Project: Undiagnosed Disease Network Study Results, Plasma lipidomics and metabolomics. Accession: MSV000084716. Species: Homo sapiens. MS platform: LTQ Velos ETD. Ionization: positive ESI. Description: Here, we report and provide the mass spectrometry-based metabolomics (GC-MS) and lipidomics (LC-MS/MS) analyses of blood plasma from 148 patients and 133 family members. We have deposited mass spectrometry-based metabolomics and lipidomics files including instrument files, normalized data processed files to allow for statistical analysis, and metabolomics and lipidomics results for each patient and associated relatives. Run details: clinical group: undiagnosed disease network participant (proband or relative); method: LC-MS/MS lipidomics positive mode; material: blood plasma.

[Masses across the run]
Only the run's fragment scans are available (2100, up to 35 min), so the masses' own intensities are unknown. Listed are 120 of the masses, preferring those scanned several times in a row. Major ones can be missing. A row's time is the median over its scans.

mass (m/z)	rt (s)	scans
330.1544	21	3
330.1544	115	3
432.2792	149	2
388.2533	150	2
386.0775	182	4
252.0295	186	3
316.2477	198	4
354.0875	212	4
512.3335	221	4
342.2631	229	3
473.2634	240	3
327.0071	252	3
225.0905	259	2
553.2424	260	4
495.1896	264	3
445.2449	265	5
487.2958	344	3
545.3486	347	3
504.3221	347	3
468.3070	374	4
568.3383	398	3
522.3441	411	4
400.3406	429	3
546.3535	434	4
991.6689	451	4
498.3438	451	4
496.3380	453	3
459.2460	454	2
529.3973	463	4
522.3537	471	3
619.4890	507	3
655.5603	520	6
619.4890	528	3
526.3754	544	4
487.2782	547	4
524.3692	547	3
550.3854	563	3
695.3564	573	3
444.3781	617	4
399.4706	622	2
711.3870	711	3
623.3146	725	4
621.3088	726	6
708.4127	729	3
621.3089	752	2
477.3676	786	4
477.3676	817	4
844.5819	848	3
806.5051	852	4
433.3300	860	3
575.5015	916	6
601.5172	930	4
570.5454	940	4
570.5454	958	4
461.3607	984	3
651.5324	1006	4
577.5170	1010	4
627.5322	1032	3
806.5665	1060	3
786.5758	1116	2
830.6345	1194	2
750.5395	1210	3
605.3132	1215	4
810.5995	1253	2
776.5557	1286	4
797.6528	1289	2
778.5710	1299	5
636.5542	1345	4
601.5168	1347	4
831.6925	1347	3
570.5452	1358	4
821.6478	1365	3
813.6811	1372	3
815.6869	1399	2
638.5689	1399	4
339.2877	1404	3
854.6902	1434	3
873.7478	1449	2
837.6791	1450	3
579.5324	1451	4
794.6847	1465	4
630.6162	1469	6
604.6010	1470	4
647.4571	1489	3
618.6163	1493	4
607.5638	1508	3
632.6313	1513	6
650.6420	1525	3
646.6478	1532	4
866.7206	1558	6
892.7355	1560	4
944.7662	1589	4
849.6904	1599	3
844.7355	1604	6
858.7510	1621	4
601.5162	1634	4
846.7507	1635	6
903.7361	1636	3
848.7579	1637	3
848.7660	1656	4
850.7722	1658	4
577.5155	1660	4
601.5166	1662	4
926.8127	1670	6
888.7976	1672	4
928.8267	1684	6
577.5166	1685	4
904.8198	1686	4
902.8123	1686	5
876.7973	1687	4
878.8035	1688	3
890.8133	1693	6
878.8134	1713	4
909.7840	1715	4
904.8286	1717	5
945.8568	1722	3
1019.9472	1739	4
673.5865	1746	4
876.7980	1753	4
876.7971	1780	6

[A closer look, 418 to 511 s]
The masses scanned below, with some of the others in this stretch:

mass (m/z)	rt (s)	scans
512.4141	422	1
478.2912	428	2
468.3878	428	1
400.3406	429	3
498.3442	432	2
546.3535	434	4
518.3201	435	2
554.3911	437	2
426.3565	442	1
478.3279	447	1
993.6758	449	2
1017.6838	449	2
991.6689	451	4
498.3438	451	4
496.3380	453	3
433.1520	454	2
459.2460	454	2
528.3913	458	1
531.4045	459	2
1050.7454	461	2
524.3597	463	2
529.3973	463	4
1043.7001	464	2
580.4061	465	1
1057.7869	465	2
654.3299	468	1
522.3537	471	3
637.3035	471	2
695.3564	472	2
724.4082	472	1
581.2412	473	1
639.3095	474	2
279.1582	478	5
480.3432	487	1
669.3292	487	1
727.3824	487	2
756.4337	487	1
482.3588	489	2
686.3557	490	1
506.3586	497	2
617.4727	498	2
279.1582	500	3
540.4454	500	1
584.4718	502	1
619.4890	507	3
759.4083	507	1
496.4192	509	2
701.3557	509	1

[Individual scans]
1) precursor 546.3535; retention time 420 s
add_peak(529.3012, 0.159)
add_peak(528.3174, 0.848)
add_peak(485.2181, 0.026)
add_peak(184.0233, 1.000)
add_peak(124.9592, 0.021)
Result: Composition C28H53NO7P+; not identified further. A better scan would help confirm this.

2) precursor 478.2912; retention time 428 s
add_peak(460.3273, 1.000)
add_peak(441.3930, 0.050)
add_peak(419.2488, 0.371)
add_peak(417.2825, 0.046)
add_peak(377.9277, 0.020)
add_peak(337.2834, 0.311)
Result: Composition C23H45NO7P+; not identified further. A better scan would help confirm this. Some main peaks are unassigned, so the spectrum may be mixed.

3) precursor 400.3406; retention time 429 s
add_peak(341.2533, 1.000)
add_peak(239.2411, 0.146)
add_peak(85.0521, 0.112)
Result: Tentative composition C23H46NO4+.

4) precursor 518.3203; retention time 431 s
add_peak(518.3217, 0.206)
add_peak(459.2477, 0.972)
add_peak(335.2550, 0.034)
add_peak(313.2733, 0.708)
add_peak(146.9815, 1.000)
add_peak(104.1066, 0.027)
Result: Mass differences fit C3H9N to 459.2477. Assigned product ions: 459.2477 C21H41NaO7P+, 146.9815 C2H5NaO4P+. A weak lead: LPC 16:0, C24H50NO7P, [M+Na]+. (p = 0.64)

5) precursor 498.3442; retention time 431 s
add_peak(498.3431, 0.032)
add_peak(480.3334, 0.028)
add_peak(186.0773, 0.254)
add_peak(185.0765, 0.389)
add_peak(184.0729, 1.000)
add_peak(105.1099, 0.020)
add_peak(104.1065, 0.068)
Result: Tentative composition C24H51NO7P+. The selected precursor is its M+2 isotope peak. (p = 0.78)

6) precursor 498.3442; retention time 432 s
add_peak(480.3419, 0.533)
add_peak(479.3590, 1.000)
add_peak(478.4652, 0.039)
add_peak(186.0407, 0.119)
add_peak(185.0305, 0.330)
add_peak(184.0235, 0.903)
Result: Tentative composition C24H51NO7P+. The selected precursor is its M+2 isotope peak.

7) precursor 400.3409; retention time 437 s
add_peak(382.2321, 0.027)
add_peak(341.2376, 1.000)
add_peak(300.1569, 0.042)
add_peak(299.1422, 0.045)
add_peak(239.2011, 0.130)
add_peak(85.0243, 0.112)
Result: Composition C23H46NO4+; not identified further. Some main peaks are unassigned, so the spectrum may be mixed.

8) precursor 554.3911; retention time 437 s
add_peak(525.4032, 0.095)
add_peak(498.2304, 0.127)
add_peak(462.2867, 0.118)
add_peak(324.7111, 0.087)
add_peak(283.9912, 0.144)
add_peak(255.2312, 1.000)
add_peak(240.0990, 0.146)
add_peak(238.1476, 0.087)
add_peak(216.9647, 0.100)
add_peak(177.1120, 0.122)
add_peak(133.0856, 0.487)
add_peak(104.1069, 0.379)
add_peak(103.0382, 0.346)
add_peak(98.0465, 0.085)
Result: Tentative composition C26H57N3O7P+. A better scan would help confirm this. (p = 0.69)

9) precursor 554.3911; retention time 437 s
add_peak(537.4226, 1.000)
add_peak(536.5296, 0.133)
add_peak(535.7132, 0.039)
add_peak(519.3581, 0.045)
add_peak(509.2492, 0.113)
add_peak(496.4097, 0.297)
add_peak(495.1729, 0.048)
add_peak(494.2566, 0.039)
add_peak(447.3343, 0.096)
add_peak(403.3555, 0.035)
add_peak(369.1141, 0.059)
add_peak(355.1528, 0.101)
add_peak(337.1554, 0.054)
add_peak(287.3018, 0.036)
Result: Tentative composition C26H57N3O7P+. A better scan would help confirm this. Some main peaks are unassigned, so the spectrum may be mixed.

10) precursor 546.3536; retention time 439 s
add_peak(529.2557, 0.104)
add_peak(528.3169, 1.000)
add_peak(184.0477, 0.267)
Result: Composition C28H53NO7P+; not identified further. A better scan would help confirm this.

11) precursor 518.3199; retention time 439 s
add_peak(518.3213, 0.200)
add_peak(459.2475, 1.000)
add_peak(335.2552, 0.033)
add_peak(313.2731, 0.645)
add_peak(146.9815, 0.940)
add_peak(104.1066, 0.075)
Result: Mass differences fit C3H9N to 459.2475. Fragments: 459.2475 C21H41NaO7P+, 313.2731 C19H37O3+, 146.9815 C2H5NaO4P+, 104.1066 C5H14NO+. A weak lead: LPC 16:0, C24H50NO7P, [M+Na]+. (p = 0.64)

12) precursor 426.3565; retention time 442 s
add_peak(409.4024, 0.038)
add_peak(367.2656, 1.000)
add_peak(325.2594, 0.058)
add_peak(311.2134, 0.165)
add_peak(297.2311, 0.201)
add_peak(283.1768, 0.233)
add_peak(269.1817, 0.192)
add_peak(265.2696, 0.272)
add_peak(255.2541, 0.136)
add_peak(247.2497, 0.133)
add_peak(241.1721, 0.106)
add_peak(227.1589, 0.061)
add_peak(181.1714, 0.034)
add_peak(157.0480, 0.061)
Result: Tentative composition C25H48NO4+. A better scan would help confirm this.

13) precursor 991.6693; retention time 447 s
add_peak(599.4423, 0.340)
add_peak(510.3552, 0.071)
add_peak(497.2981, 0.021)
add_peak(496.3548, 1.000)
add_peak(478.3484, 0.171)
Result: Composition C48H101N2O14P2+; not identified further. A better scan would help confirm this. (p = 0.96)

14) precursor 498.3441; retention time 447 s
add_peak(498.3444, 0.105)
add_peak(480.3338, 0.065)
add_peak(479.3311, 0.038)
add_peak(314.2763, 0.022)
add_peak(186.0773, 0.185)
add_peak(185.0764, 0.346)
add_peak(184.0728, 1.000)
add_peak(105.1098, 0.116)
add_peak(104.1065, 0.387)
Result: Composition C24H51NO7P+; not identified further. (p = 0.90) Likely class: Glycerophospholipids. The selected precursor is its M+2 isotope peak.

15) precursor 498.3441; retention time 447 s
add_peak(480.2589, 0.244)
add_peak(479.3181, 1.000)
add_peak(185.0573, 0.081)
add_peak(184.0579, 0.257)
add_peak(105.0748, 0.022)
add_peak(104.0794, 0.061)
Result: Tentative composition C24H51NO7P+. The selected precursor is its M+2 isotope peak.

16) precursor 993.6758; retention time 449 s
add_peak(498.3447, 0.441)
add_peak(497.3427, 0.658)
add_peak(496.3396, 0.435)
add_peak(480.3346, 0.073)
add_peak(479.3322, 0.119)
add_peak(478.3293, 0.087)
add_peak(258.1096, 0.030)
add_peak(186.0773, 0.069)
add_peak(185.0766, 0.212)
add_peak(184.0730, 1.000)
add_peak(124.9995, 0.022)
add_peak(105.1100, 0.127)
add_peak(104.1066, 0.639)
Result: Tentative composition C48H101N2O14P2+. The selected precursor is its M+2 isotope peak. (p = 0.86)

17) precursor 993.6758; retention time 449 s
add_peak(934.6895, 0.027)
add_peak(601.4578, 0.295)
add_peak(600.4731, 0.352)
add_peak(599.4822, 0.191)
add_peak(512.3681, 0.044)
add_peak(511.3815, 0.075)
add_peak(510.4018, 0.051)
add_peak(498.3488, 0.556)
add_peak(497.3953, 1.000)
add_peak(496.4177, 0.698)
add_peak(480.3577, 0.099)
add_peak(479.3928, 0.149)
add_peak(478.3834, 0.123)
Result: Tentative composition C48H101N2O14P2+. The selected precursor is its M+2 isotope peak. (p = 0.84)

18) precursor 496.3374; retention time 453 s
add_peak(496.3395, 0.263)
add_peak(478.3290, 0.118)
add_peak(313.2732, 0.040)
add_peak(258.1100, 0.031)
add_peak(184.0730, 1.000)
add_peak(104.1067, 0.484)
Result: Fragments: 478.3290 C24H49NO6P+, 184.0730 C5H15NO4P+, 104.1067 C5H14NO+. Fragments are those of a lysophosphatidylcholine. Mass fits LPC 16:0, C24H50NO7P, as [M+H]+.

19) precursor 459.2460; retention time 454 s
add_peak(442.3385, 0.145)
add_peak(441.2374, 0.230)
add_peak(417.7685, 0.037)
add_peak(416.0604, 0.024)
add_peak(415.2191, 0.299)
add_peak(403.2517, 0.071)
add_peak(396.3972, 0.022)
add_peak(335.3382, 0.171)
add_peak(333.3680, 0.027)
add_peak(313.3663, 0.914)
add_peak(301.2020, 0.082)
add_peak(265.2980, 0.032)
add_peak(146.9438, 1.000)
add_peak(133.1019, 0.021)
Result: Tentative composition C21H41NaO7P+. A better scan would help confirm this.

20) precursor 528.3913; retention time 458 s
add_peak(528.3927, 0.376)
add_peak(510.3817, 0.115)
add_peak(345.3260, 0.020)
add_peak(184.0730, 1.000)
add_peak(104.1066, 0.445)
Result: Mass differences fit H2O to 510.3817. By mass alone: 104.1066 C5H14NO+. Possible markers: 104.1066 (choline). Formula: undetermined. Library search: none.

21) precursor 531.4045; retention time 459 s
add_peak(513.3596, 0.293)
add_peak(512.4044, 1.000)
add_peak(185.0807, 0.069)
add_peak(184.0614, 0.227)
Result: Tentative composition C33H55O5+. A better scan would help confirm this. Some main peaks are unassigned, so the spectrum may be mixed.

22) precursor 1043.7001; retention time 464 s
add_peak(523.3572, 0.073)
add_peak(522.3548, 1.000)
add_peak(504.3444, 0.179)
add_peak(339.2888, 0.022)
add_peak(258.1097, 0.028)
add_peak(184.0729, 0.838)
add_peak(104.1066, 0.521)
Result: Assigned product ions: 184.0729 C5H15NO4P+, 104.1066 C5H14NO+. Composition C52H105N2O14P2+; not identified further. (p = 0.99) Likely class: Glycerophospholipids.

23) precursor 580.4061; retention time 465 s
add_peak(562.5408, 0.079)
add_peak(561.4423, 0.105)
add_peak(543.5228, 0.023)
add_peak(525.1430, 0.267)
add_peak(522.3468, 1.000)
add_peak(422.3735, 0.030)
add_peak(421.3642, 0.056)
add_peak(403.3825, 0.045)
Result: Tentative composition C28H59N3O7P+. A better scan would help confirm this.

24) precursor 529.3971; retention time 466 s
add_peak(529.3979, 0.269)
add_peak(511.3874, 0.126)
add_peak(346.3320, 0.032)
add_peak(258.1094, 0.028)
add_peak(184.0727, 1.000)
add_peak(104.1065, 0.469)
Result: Mass differences fit H2O to 511.3874. By mass alone: 104.1065 C5H14NO+. Possible markers: 104.1065 (choline). Candidate ion formulas, none certain: C32H53N2O4+, score 0.83. Top candidate: [M+H]+ of C32H52N2O4. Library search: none.

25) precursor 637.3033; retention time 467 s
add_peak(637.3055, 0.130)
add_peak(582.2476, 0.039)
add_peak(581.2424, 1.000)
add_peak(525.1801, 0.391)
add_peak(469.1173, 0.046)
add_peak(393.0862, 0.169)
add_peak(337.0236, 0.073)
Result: Mass differences fit C4H8 to 581.2424. Tentative composition C33H51O8P2+. This ion alone may not settle the call. (p = 0.70)

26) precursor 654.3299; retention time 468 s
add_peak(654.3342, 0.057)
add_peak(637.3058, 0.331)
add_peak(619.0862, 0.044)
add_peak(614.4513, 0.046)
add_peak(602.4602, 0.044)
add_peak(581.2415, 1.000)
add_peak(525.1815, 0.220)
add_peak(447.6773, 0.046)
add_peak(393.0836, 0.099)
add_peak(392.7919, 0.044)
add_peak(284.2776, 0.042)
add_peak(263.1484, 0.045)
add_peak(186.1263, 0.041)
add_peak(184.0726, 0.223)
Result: Mass differences fit NH3 to 637.3058. Assigned ions: 637.3058 C33H51O8P2+, 581.2415 C29H43O8P2+, 186.1263 C13H16N+, 184.0726 C5H15NO4P+. Tentative composition C33H54NO8P2+. (p = 0.58)

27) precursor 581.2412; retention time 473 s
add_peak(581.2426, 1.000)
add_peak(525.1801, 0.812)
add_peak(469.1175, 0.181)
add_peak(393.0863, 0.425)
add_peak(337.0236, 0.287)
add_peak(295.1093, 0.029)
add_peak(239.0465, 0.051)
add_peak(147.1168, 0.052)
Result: Mass differences fit C4H8 to 525.1801. By mass alone: 147.1168 C11H15+. Candidate ion formulas, none certain: C29H43O8P2+, score 0.12. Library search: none.

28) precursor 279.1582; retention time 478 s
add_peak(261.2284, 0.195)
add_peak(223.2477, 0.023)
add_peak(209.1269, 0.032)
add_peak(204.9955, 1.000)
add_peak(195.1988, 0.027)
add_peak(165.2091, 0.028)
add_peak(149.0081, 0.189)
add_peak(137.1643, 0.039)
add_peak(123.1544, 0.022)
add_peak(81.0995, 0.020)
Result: Composition C16H23O4+; not identified further. A better scan would help confirm this. Some main peaks are unassigned, so the spectrum may be mixed.

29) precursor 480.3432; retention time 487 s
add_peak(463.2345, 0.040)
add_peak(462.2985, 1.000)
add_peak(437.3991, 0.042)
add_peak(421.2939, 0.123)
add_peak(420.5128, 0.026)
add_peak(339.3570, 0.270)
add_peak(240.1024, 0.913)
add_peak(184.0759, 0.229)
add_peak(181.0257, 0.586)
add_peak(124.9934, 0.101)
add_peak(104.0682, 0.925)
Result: Tentative composition C24H51NO6P+.

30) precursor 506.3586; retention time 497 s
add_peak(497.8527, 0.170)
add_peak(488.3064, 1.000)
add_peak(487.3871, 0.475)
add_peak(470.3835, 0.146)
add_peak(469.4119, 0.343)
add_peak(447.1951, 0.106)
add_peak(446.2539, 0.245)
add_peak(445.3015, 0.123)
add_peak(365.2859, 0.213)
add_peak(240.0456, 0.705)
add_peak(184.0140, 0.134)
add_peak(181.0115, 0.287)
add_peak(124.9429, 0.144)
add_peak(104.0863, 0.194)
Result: Composition C26H53NO6P+; not identified further. A better scan would help confirm this.

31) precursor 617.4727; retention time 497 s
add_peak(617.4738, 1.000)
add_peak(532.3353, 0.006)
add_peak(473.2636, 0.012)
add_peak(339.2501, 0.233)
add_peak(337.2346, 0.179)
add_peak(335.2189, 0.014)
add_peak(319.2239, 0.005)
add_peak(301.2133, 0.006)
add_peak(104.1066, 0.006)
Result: Assigned ions: 339.2501 C18H36NaO4+, 337.2346 C18H34NaO4+, 335.2189 C18H32NaO4+. Tentative composition C36H66NaO6+. (p = 0.68)

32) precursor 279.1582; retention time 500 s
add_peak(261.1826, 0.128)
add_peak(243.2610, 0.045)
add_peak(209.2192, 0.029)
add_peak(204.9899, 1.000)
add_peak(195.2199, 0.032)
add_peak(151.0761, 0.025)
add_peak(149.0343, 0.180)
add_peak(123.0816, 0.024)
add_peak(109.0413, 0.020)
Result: Composition C16H23O4+; not identified further. A better scan would help confirm this. Some main peaks are unassigned, so the spectrum may be mixed.

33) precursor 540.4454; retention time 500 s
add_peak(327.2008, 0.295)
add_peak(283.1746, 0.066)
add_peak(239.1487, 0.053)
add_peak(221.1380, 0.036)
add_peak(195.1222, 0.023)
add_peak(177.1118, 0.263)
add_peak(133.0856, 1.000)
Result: [M+NH4]+ of C28H58O8; a weak lead is CCCCCCCCCCCCCCOCCOCCOCCOCCOCCOCCOCCO or something close to it. (p = 0.51) Likely class: Organooxygen compounds.

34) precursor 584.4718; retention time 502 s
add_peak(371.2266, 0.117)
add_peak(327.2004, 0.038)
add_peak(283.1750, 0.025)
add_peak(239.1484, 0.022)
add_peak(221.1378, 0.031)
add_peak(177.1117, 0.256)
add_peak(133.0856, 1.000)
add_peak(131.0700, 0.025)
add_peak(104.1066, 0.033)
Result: Fragment formulas: 371.2266 C16H35O9+, 177.1117 C8H17O4+, 133.0856 C6H13O3+. Tentative composition C30H66NO9+. (p = 0.66).
Structure candidates for C30H62O9 [M+NH4]+, most likely first: CCCCCCCCCCCCCCOCCOCCOCCOCCOCCOCCOCCOCCO, p=47%; none of these, p=53%

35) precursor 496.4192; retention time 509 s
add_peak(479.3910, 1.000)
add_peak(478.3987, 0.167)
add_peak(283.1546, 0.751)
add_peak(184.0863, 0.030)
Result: Composition C26H58NO7+; not identified further. A better scan would help confirm this.

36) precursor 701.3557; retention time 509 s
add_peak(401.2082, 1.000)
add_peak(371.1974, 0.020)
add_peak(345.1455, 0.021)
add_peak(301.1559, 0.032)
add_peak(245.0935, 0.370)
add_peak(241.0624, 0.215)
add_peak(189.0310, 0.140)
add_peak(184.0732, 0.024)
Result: Fragment formulas: 401.2082 C20H34O6P+, 245.0935 C11H18O4P+, 241.0624 C11H14O4P+, 189.0310 C7H10O4P+. Tentative composition C35H59O10P2+. (p = 0.75)

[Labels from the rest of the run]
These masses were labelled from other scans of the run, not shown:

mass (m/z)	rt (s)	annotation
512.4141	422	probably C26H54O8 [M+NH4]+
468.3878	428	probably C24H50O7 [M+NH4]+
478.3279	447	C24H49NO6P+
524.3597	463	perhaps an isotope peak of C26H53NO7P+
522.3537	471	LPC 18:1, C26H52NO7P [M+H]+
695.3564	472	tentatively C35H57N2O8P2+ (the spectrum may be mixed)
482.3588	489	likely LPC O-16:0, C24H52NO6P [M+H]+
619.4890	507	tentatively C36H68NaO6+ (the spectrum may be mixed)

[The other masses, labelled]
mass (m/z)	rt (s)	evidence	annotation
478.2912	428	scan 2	probably C23H45NO7P+ (the spectrum may be mixed)
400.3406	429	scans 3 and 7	tentatively C23H46NO4+
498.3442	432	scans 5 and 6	perhaps an isotope peak of C24H51NO7P+
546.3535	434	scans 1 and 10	probably C28H53NO7P+
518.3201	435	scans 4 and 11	tentatively LPC 16:0, C24H50NO7P [M+Na]+
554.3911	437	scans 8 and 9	tentatively C26H57N3O7P+
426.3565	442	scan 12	tentatively C25H48NO4+
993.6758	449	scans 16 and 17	perhaps an isotope peak of C48H101N2O14P2+
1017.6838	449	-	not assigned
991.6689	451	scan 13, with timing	probably [2M+H]+ of the molecule that gives 496.3380 (LPC 16:0)
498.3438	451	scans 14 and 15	perhaps an isotope peak of C24H51NO7P+
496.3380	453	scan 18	LPC 16:0, C24H50NO7P [M+H]+
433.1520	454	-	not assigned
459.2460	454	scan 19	tentatively C21H41NaO7P+
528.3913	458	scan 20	not assigned
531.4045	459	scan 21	tentatively C33H55O5+ (the spectrum may be mixed)
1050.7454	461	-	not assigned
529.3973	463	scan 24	not assigned
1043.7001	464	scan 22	C52H105N2O14P2+
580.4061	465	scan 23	tentatively C28H59N3O7P+
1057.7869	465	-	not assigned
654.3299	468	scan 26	tentatively C33H54NO8P2+
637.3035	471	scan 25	tentatively C33H51O8P2+
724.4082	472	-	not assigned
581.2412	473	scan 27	not assigned
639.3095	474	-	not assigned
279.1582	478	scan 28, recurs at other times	probably C16H23O4+ (the spectrum may be mixed) (perhaps background, or a peak's tail)
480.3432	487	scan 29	tentatively C24H51NO6P+
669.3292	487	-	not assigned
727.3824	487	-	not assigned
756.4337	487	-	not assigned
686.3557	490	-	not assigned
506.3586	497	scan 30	probably C26H53NO6P+
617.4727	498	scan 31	tentatively C36H66NaO6+
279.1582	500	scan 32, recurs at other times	probably C16H23O4+ (the spectrum may be mixed) (perhaps background, or a peak's tail)
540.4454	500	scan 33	tentatively CCCCCCCCCCCCCCOCCOCCOCCOCCOCCOCCOCCO or an isomer, C28H58O8 [M+NH4]+, usually a lab contaminant
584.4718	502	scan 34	tentatively C30H66NO9+
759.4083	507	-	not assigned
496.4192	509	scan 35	probably C26H58NO7+
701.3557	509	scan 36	tentatively C35H59O10P2+

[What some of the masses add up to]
- At 453 s, 2 masses probably come from one molecule, LPC 16:0 (C24H50NO7P): 496.3380 [M+H]+ and 991.6689 [2M+H]+.